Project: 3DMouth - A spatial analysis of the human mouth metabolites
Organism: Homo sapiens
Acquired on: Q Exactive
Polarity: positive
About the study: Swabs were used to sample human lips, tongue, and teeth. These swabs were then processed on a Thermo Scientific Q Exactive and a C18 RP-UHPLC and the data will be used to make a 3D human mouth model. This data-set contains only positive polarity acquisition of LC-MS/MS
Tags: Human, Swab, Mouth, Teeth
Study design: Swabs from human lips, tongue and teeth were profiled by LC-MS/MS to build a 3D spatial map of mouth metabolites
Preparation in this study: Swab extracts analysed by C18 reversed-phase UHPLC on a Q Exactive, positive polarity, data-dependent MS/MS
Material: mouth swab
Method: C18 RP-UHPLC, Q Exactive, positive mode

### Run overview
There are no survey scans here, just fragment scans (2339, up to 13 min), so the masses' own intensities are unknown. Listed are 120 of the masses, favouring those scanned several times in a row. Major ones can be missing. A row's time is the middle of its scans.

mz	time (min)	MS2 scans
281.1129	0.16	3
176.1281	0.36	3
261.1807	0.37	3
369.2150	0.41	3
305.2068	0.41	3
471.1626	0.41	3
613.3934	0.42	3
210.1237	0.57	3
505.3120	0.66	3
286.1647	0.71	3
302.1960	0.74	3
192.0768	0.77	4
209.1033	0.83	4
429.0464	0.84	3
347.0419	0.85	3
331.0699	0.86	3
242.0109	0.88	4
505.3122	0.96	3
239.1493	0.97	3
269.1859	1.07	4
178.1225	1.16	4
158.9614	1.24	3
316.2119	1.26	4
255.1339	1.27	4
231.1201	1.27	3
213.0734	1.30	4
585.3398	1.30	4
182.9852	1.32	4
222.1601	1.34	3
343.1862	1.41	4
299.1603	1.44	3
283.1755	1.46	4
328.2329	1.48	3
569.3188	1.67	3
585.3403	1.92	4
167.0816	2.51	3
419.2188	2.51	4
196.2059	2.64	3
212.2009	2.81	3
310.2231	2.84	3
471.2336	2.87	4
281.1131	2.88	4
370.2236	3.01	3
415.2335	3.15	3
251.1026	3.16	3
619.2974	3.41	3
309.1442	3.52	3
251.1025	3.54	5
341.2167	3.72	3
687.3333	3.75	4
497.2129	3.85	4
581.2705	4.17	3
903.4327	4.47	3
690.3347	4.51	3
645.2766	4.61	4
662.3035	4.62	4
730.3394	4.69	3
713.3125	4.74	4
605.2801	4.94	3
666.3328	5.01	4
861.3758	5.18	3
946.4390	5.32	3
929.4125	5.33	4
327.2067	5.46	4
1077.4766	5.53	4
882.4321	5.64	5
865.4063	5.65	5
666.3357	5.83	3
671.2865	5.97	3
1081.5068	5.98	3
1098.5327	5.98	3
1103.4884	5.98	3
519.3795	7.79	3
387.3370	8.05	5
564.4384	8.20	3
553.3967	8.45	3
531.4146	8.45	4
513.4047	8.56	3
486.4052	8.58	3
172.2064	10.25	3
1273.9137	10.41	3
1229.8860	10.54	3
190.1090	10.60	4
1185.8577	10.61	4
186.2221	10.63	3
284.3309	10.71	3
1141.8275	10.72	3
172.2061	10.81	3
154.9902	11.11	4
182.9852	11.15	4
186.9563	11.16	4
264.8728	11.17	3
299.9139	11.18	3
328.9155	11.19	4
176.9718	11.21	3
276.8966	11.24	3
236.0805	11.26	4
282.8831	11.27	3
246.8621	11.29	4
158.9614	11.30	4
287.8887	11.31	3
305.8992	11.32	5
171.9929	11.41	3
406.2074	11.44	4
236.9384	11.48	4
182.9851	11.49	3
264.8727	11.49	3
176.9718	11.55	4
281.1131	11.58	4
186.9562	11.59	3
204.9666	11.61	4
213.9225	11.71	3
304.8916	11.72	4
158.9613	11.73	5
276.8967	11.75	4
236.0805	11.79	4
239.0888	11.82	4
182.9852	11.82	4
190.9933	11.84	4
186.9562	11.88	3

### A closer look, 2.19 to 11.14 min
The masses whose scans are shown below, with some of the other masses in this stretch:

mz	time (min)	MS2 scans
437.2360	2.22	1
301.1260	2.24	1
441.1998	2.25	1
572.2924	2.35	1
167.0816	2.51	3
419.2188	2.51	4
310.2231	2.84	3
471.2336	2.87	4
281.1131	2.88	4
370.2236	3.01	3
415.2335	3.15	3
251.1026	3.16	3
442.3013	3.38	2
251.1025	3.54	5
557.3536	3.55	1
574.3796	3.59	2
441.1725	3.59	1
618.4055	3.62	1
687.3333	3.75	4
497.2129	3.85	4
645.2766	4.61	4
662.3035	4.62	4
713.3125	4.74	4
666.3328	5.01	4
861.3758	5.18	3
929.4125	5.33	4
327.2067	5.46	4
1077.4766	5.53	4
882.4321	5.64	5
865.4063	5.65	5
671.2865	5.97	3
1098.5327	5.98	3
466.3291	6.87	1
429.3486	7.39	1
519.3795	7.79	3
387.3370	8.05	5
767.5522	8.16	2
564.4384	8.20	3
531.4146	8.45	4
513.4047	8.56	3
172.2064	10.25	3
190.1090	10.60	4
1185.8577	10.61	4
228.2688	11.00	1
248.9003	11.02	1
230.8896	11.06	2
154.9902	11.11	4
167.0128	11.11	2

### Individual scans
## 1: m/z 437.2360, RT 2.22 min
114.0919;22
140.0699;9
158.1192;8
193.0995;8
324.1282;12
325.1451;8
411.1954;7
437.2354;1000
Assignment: Ion formula C18H38NaO10+; adduct and structure open. This ion alone may not settle the call.

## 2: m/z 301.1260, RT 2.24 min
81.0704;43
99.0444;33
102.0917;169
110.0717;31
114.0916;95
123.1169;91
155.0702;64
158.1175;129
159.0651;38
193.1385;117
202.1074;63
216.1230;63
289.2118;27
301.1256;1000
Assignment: Small ions: 123.1169 C9H15+, 81.0704 C6H9+. No formula scored well. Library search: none.

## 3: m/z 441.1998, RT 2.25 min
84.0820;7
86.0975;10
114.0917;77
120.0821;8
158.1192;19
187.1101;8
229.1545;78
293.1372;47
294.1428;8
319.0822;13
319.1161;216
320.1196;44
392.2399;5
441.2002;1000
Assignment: [M+Na]+ of C22H30N2O6; best candidate, uncertain: moxicoumone, Cc1cc(=O)oc2cc(OCCN3CCOCC3)cc(OCCN3CCOCC3)c12.
Assigned peaks:
  86.0975 C5H12N+
  114.0917 C6H12NO+
  158.1192 C8H16NO2+
  441.2002 C22H30N2NaO6+ (precursor)
Chance of each structure for C22H30N2O6 [M+Na]+:
  moxicoumone, Cc1cc(=O)oc2cc(OCCN3CCOCC3)cc(OCCN3CCOCC3)c12 57%
  not listed 43%

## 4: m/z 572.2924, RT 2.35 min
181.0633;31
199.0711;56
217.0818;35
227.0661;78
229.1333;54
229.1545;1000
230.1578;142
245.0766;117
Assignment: Ion formula C25H42N5O10+; adduct and structure open.
Assigned peaks:
  199.0711 C8H11N2O4+
  227.0661 C9H11N2O5+
  229.1333 C14H17N2O+
  229.1545 C11H21N2O3+
  245.0766 C9H13N2O6+

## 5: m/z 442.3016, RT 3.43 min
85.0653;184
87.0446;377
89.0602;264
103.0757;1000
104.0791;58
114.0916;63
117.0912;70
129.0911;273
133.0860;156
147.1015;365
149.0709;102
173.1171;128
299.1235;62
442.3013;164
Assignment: Ion C20H44NO9+, likely [M+NH4]+ of C20H40O9; structure open. Class: Organooxygen compounds.
Assigned peaks:
  85.0653 C5H9O+
  87.0446 C4H7O2+
  89.0602 C4H9O2+
  103.0757 C5H11O2+
  117.0912 C6H13O2+
  129.0911 C7H13O2+
  133.0860 C6H13O3+
  147.1015 C7H15O3+
  173.1171 C9H17O3+
  442.3013 C20H44NO9+ (precursor)
Chance of each structure for C20H40O9 [M+NH4]+:
  C=CCOCCOCCOCCOCCOCCOCCOCCOCCOC 26%
  not listed 74%

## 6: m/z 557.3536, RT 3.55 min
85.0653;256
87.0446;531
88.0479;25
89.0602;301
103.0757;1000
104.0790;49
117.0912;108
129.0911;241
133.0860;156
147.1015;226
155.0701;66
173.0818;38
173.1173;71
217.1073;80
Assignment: [M+H]+ of C26H52O12; best candidate, uncertain: C=CCOCCOCCOCCOCCOCCOCCOCCOCCOCCOCCOCCOC. Class: Organooxygen compounds.
Assigned peaks:
  85.0653 C5H9O+
  87.0446 C4H7O2+
  89.0602 C4H9O2+
  103.0757 C5H11O2+
  117.0912 C6H13O2+
  129.0911 C7H13O2+
  133.0860 C6H13O3+
  147.1015 C7H15O3+
  173.1173 C9H17O3+
  217.1073 C10H17O5+
Chance of each structure for C26H52O12 [M+H]+:
  C=CCOCCOCCOCCOCCOCCOCCOCCOCCOCCOCCOCCOC 61%
  COCCOCCOCCOCCOCCOCCOCCOCCOCCOCCOC1CCCCO1 6%
  C=COCCCOCCOCCOCCOCCOCCOCCOCCOCCOCCOCCOC 3%
  not listed 30%

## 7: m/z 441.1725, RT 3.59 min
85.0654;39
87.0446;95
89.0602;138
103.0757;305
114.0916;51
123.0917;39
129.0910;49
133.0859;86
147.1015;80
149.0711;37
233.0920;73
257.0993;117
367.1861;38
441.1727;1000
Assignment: Ion C19H30NaO10+, likely [M+Na]+ of C19H30O10; structure open. This ion alone may not settle the call.
Assigned peaks:
  85.0654 C5H9O+
  87.0446 C4H7O2+
  89.0602 C4H9O2+
  103.0757 C5H11O2+
  129.0910 C7H13O2+
  133.0859 C6H13O3+
  147.1015 C7H15O3+
  257.0993 C10H18NaO6+
  441.1727 C19H30NaO10+ (precursor)

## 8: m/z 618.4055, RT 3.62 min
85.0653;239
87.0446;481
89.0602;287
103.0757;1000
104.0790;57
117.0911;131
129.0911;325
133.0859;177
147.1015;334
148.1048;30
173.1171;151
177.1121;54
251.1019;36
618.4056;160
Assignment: [M+NH4]+ of C28H56O13; best candidate, uncertain: C=CCOCCOCCOCCOCCOCCOCCOCCOCCOCCOCCOCCOCCOC. Class: Organooxygen compounds.
Assigned peaks:
  85.0653 C5H9O+
  87.0446 C4H7O2+
  89.0602 C4H9O2+
  103.0757 C5H11O2+
  117.0911 C6H13O2+
  129.0911 C7H13O2+
  133.0859 C6H13O3+
  147.1015 C7H15O3+
  173.1171 C9H17O3+
  177.1121 C8H17O4+
  618.4056 C28H60NO13+ (precursor)
Chance of each structure for C28H56O13 [M+NH4]+:
  C=CCOCCOCCOCCOCCOCCOCCOCCOCCOCCOCCOCCOCCOC 58%
  COCCOCCOCCOCCOCCOCCOCCOCCOCCOCCOCCOC1CCCCO1 5%
  C=COCCCOCCOCCOCCOCCOCCOCCOCCOCCOCCOCCOCCOC 3%
  not listed 34%

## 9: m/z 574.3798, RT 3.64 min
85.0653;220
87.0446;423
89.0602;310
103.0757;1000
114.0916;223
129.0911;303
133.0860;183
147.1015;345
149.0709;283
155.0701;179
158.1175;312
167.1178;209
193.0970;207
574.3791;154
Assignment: Elutes with scan 6, and the two masses fit one molecule, C26H52O12, as [M+H]+ there and [M+NH4]+ here. So this ion is probably C26H56NO12+.
Assigned peaks:
  85.0653 C5H9O+
  87.0446 C4H7O2+
  89.0602 C4H9O2+
  103.0757 C5H11O2+
  129.0911 C7H13O2+
  133.0860 C6H13O3+
  147.1015 C7H15O3+
  158.1175 C8H16NO2+
  574.3791 C26H56NO12+ (precursor)

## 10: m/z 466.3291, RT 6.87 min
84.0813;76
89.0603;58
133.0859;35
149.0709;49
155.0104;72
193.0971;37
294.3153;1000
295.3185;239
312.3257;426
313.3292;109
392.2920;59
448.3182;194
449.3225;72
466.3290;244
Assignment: Ion C23H49NO6P+, likely [M+H]+ of C23H48NO6P; structure open. Class: Glycerophospholipids.
Assigned peaks:
  84.0813 C5H10N+
  155.0104 C3H8O5P+
  294.3153 C20H40N+
  312.3257 C20H42NO+
  392.2920 C20H43NO4P+ (C3H6O2 lost)
  448.3182 C23H47NO5P+ (H2O lost)
  466.3290 C23H49NO6P+ (precursor)
Chance of each structure for C23H48NO6P [M+H]+:
  CCCCCCCCC=CCCCCCCCCNCCOP(=O)(O)OCC(O)CO (in silico) 9%
  not listed 91%

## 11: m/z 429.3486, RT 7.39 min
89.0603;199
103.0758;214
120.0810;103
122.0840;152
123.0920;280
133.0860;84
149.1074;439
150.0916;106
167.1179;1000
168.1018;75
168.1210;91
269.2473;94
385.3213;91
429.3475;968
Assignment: Ion C27H45N2O2+, likely [M+H]+ of C27H44N2O2; structure open.
Assigned peaks:
  103.0758 C5H11O2+
  120.0810 C8H10N+
  123.0920 C7H11N2+
  149.1074 C9H13N2+
  150.0916 C9H12NO+
  167.1179 C9H15N2O+
  168.1018 C9H14NO2+
  269.2473 C17H33O2+
  385.3213 C25H41N2O+ (C2H4O lost)
  429.3475 C27H45N2O2+ (precursor)

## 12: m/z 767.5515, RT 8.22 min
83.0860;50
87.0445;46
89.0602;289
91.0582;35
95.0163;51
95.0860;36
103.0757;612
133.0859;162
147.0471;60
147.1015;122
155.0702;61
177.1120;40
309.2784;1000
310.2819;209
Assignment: Ion formula C40H79O13+; adduct and structure open.
Assigned peaks:
  83.0860 C6H11+
  87.0445 C4H7O2+
  89.0602 C4H9O2+
  103.0757 C5H11O2+
  133.0859 C6H13O3+
  147.1015 C7H15O3+
  309.2784 C20H37O2+

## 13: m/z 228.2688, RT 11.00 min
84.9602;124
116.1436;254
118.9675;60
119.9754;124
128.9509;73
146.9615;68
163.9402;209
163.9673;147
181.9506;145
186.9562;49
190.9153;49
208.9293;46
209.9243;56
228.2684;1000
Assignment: Ion formula C15H34N+; adduct and structure open.

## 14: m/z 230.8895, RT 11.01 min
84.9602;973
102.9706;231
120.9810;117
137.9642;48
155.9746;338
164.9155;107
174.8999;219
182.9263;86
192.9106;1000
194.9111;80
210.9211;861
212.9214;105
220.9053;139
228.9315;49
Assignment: Reads as inorganic or metal-containing ion.

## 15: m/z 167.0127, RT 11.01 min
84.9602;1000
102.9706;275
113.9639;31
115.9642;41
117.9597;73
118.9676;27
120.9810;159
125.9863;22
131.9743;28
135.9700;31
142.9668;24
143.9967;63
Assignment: Reads as inorganic or metal-containing ion.

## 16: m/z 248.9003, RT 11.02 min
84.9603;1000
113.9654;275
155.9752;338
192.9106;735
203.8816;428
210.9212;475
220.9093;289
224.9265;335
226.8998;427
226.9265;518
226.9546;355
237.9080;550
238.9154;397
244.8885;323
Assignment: Reads as inorganic or metal-containing ion.

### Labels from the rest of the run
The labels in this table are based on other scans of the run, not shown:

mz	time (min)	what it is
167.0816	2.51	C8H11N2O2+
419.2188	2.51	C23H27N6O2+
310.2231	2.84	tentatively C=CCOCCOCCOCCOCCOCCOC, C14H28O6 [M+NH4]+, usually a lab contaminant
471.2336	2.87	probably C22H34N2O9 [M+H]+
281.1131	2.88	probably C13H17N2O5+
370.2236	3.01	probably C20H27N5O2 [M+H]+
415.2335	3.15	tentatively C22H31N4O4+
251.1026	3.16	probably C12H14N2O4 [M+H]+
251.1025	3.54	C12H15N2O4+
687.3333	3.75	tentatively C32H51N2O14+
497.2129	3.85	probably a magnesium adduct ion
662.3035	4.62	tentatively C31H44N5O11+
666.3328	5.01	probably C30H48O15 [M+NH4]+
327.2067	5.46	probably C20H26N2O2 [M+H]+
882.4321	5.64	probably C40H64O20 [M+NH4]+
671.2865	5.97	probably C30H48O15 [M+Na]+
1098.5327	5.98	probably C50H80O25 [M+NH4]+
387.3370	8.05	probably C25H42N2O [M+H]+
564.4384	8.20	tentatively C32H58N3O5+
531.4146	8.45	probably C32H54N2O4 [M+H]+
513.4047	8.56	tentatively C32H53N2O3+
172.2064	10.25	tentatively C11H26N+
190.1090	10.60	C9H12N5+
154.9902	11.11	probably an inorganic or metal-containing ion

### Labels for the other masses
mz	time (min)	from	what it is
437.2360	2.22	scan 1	probably C18H38NaO10+
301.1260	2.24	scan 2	unknown
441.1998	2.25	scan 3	tentatively moxicoumone, C22H30N2O6 [M+Na]+
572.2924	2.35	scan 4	C25H42N5O10+
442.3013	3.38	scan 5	probably C20H40O9 [M+NH4]+, in a PEG-type series, so probably a contaminant
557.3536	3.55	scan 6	tentatively C=CCOCCOCCOCCOCCOCCOCCOCCOCCOCCOCCOCCOC, C26H52O12 [M+H]+, usually a lab contaminant
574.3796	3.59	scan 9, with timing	probably [M+NH4]+ of the molecule that gives 557.3536 (tentatively C=CCOCCOCCOCCOCCOCCOCCOCCOCCOCCOCCOCCOC), usually a lab contaminant
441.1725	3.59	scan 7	probably C19H30O10 [M+Na]+
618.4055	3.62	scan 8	tentatively C=CCOCCOCCOCCOCCOCCOCCOCCOCCOCCOCCOCCOCCOC, C28H56O13 [M+NH4]+, usually a lab contaminant
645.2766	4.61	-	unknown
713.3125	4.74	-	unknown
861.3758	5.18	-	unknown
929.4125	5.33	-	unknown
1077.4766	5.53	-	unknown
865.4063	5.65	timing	probably [M+H]+ of the molecule that gives 882.4321 (C40H64O20)
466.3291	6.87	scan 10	probably C23H48NO6P [M+H]+
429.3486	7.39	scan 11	probably C27H44N2O2 [M+H]+
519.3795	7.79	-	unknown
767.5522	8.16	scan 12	C40H79O13+
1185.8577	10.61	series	probably a PEG-type polymer or detergent, in a series 44.026 Da apart in neutral mass
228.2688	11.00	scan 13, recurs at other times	probably C15H34N+ (perhaps background, or a peak's tail)
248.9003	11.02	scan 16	probably an inorganic or metal-containing ion
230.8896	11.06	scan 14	probably an inorganic or metal-containing ion
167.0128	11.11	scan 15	probably an inorganic or metal-containing ion

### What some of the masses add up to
- At 3.55 min, 2 masses probably come from one molecule, tentatively C=CCOCCOCCOCCOCCOCCOCCOCCOCCOCCOCCOCCOC (C26H52O12), usually a lab contaminant: 557.3536 [M+H]+ and 574.3796 [M+NH4]+.
- At 5.64 min, 2 masses probably come from one molecule, C40H64O20: 882.4321 [M+NH4]+ and 865.4063 [M+H]+.